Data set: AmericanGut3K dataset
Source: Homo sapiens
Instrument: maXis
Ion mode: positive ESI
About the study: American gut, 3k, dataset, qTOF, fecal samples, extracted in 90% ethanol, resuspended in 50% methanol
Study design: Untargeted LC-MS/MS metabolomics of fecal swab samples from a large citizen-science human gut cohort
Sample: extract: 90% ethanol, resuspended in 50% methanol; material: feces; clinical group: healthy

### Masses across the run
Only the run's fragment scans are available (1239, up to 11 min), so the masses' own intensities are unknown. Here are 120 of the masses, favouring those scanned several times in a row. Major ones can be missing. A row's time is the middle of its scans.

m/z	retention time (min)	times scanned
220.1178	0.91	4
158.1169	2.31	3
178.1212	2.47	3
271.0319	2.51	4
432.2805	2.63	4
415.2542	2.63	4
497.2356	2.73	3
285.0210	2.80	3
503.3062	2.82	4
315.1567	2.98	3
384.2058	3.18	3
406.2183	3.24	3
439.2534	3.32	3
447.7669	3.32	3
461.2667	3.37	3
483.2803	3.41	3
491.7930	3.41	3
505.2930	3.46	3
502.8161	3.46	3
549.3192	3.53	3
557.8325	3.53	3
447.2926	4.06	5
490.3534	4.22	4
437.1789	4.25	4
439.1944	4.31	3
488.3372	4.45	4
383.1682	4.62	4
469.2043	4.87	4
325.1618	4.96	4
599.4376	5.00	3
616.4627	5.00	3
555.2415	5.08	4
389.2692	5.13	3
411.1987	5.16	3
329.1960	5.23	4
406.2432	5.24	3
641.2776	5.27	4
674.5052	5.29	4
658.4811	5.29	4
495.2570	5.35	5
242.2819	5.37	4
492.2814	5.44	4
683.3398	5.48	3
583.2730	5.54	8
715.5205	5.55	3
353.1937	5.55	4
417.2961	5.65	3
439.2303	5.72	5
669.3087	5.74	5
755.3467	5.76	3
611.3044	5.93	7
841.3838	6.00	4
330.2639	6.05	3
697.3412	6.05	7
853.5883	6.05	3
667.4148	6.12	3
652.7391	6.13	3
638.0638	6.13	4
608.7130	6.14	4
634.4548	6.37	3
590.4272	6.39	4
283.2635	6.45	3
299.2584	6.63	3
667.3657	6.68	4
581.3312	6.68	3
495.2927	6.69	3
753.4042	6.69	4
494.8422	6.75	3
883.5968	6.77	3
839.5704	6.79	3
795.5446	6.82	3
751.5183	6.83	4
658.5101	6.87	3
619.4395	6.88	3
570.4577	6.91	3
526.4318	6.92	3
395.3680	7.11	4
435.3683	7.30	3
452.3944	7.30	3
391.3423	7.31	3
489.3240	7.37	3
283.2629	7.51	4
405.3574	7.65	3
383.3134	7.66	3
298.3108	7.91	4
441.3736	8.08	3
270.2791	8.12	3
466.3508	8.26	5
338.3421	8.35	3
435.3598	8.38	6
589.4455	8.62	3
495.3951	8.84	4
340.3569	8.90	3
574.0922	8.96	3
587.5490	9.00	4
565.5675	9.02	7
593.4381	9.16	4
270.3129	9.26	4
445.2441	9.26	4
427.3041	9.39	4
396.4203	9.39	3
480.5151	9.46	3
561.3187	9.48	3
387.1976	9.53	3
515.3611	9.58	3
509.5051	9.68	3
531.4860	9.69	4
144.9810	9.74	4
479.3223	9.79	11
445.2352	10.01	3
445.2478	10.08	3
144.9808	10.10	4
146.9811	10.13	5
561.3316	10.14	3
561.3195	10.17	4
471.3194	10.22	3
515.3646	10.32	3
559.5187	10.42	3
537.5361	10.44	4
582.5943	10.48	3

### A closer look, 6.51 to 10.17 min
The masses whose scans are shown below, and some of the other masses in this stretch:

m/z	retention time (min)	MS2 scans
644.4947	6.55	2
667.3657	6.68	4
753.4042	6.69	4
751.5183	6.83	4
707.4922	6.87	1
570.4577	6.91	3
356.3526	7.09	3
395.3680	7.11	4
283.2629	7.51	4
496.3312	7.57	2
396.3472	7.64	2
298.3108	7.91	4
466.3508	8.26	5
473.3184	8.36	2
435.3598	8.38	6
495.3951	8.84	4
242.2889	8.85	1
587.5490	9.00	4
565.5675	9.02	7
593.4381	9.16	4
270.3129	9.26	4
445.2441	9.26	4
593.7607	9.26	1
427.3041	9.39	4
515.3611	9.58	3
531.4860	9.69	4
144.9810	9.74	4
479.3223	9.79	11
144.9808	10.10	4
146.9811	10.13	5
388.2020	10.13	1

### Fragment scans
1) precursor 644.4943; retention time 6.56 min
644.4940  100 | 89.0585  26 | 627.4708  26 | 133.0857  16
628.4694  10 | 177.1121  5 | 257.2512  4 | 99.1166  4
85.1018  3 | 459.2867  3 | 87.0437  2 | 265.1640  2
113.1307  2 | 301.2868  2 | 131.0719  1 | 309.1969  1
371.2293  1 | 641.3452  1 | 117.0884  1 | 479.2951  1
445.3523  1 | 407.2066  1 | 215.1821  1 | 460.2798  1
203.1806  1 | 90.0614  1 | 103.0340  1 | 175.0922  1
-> Ion C32H70NO11+, likely [M+NH4]+ of C32H66O11; structure open. Confidence 0.95. Class: Organooxygen compounds.
Structure candidates for C32H66O11 [M+NH4]+, most likely first: CCCCCCCCCCCCOCCOCCOCCOCCOCCOCCOCCOCCOCCOCCO 51%; other 49%
Peak formulas, by exact mass: 85.1018 C6H13+; 87.0437 C4H7O2+; 89.0585 C4H9O2+; 99.1166 C7H15+; 133.0857 C6H13O3+; 177.1121 C8H17O4+; 265.1640 C12H25O6+; 301.2868 C22H37+; 644.4940 C32H70NO11+ precursor

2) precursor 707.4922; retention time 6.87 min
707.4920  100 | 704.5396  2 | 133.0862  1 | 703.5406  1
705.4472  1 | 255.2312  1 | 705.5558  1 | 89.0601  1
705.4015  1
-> Tentative composition C35H72NaO12+. Another ion of the same compound would help confirm this.

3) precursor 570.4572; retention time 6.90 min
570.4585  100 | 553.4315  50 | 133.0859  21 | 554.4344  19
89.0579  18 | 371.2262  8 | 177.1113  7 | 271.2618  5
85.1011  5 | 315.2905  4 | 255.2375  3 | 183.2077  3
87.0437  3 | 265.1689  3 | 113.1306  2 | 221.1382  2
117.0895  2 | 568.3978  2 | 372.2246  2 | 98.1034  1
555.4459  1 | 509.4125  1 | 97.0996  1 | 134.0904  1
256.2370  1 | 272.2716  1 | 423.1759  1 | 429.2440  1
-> Ion C29H64NO9+, likely [M+NH4]+ of C29H60O9; structure open. Confidence 0.95. Class: Organooxygen compounds.
Structure candidates for C29H60O9 [M+NH4]+, most likely first: CCCCCCCCCCCCCOCCOCCOCCOCCOCCOCCOCCOCCO 33%; CC(C)CCCCCCCCCCOCCOCCOCCOCCOCCOCCOCCOCCO 7%; other 60%
Peak formulas, by exact mass: 85.1011 C6H13+; 87.0437 C4H7O2+; 133.0859 C6H13O3+; 177.1113 C8H17O4+; 271.2618 C17H35O2+; 371.2262 C16H35O9+; 553.4315 C29H61O9+ (loss of NH3); 570.4585 C29H64NO9+ precursor

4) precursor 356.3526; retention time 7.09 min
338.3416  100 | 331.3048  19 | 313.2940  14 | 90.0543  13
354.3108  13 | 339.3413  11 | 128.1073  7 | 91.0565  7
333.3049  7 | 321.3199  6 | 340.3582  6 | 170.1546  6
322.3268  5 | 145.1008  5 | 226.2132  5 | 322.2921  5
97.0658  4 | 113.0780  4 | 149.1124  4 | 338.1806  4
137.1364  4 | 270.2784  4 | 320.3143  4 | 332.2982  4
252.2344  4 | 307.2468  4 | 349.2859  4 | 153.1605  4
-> Composition C22H46NO2+; not identified further. Confidence 0.98.
Peak formulas, by exact mass: 90.0543 C3H8NO2+; 128.1073 C7H14NO+; 170.1546 C10H20NO+; 270.2784 C17H36NO+ (loss of C5H10O); 338.3416 C22H44NO+ (loss of H2O)

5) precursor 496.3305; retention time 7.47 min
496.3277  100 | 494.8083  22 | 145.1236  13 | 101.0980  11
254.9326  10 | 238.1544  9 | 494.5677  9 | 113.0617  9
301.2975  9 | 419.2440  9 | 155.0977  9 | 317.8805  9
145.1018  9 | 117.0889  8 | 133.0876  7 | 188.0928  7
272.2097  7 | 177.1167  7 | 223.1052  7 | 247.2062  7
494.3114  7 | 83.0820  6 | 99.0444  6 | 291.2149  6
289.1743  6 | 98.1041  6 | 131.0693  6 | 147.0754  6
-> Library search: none. No confident formula. Fragments with one fitting formula: 147.0754 C5H11N2O3+, 145.1018 C11H13+, 99.0444 C5H7O2+.

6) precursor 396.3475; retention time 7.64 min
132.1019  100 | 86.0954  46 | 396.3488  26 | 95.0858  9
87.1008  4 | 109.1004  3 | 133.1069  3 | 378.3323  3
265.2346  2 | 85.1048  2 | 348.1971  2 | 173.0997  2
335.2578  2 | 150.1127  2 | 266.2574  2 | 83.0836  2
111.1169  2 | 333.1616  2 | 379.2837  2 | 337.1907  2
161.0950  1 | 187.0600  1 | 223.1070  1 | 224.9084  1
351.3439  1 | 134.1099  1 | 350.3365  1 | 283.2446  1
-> Level 3: C24H45NO3 | [M+H]+ | FA 18:1 amide of leucine or isomer.
Peak formulas, by exact mass: 86.0954 C5H12N+; 95.0858 C7H11+; 109.1004 C8H13+; 111.1169 C8H15+; 132.1019 C6H14NO2+; 396.3488 C24H46NO3+ precursor

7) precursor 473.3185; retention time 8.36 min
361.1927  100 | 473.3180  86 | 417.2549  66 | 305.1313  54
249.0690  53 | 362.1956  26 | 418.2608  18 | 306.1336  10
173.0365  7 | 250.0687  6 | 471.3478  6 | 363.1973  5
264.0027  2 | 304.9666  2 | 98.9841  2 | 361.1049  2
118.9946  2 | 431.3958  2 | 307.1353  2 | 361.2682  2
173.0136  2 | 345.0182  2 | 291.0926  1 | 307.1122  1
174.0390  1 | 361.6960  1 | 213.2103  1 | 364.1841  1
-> Ion C29H46O3P+, likely [M+H]+ of C29H45O3P; structure open. Confidence 0.93.
Structure candidates for C29H45O3P [M+H]+, most likely first: CC(C)(C)c1ccc(OP(C)(=O)Oc2ccc(C(C)(C)C)cc2C(C)(C)C)c(C(C)(C)C)c1 25%; bis(2,4-ditert-butylphenyl) methyl phosphite, COP(Oc1ccc(C(C)(C)C)cc1C(C)(C)C)Oc1ccc(C(C)(C)C)cc1C(C)(C)C 14%; Cc1cc(C(C)(C)C)c(OP(O)Oc2ccc(C(C)(C)C)cc2C(C)(C)C)c(C(C)(C)C)c1 11%; other 50%
Peak formulas, by exact mass: 173.0365 C7H10O3P+; 305.1313 C17H22O3P+; 361.1927 C21H30O3P+; 417.2549 C25H38O3P+ (loss of C4H8); 473.3180 C29H46O3P+ precursor

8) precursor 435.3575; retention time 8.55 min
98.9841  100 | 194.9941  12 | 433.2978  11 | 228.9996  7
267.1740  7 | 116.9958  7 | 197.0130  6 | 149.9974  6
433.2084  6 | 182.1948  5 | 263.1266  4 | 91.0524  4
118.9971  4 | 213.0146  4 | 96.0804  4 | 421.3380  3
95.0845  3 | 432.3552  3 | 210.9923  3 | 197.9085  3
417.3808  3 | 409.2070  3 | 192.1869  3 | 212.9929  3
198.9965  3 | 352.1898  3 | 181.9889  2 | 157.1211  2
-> [M+H]+ of C24H51O4P; best candidate, uncertain: Tris(2-ethylhexyl)phosphate, CCCCC(CC)COP(=O)(OCC(CC)CCCC)OCC(CC)CCCC. Confidence 0.63. Class: Organic phosphoric acids and derivatives.
Structure candidates for C24H51O4P [M+H]+, most likely first: Tris(2-ethylhexyl)phosphate, CCCCC(CC)COP(=O)(OCC(CC)CCCC)OCC(CC)CCCC 63%; dodecyl dihexyl phosphate, CCCCCCCCCCCCOP(=O)(OCCCCCC)OCCCCCC 8%; trioctyl phosphate, CCCCCCCCOP(=O)(OCCCCCCCC)OCCCCCCCC 6%; didodecyl hydrogen phosphate, CCCCCCCCCCCCOP(=O)(O)OCCCCCCCCCCCC 3%; other 20%
Peak formulas, by exact mass: 98.9841 H4O4P+

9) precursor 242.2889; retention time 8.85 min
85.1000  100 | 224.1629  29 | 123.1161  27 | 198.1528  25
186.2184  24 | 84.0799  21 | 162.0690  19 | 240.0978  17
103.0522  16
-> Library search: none. No confident formula.

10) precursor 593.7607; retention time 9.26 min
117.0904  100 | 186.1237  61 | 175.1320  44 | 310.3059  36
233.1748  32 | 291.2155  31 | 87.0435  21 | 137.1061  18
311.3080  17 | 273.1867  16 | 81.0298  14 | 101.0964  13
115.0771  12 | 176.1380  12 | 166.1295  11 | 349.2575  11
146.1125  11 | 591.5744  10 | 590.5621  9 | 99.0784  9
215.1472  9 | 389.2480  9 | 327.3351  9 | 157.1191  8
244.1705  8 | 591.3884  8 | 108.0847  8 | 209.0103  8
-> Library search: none. No confident formula. Fragments with one fitting formula: 101.0964 C6H13O+, 87.0435 C4H7O2+.

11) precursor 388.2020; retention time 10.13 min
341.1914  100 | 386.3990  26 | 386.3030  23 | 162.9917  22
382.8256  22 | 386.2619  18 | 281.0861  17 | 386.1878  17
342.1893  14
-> Tentative composition C24H26N3O2+.

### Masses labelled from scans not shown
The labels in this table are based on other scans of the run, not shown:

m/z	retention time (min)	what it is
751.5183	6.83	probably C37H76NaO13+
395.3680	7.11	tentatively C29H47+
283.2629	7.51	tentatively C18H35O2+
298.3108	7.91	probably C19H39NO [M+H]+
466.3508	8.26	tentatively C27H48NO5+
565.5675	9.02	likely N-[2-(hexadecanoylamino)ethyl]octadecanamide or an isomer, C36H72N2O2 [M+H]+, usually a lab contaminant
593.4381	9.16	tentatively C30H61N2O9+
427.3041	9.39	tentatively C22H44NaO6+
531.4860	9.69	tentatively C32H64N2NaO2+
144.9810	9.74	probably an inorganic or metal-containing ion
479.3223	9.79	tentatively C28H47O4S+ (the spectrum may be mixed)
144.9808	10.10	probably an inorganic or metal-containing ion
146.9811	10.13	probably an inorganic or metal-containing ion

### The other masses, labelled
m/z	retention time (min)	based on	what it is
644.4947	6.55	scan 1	probably C32H66O11 [M+NH4]+, in a PEG-type series, so probably a contaminant
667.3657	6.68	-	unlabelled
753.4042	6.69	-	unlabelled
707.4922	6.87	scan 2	tentatively C35H72NaO12+
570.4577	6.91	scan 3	probably C29H60O9 [M+NH4]+, in a PEG-type series, so probably a contaminant
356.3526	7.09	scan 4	C22H46NO2+
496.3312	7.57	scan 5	unlabelled
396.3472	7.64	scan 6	tentatively FA 18:1 amide of leucine or an isomer, C24H45NO3 [M+H]+
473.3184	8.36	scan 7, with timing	probably C29H45O3P [M+H]+, though it may just be [M+K]+ of the molecule that gives 435.3598 (tentatively Tris(2-ethylhexyl)phosphate), usually a lab contaminant
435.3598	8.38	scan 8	tentatively Tris(2-ethylhexyl)phosphate, C24H51O4P [M+H]+, usually a lab contaminant
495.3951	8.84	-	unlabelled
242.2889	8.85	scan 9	unlabelled
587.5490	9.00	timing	probably [M+Na]+ of the molecule that gives 565.5675 (likely N-[2-(hexadecanoylamino)ethyl]octadecanamide or an isomer), usually a lab contaminant
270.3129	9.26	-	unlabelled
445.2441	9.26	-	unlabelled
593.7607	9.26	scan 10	unlabelled
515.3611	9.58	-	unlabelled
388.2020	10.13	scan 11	tentatively C24H26N3O2+

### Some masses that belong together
- At 9.02 min, 2 masses probably come from one molecule, likely N-[2-(hexadecanoylamino)ethyl]octadecanamide or an isomer (C36H72N2O2), usually a lab contaminant: 565.5675 [M+H]+ and 587.5490 [M+Na]+.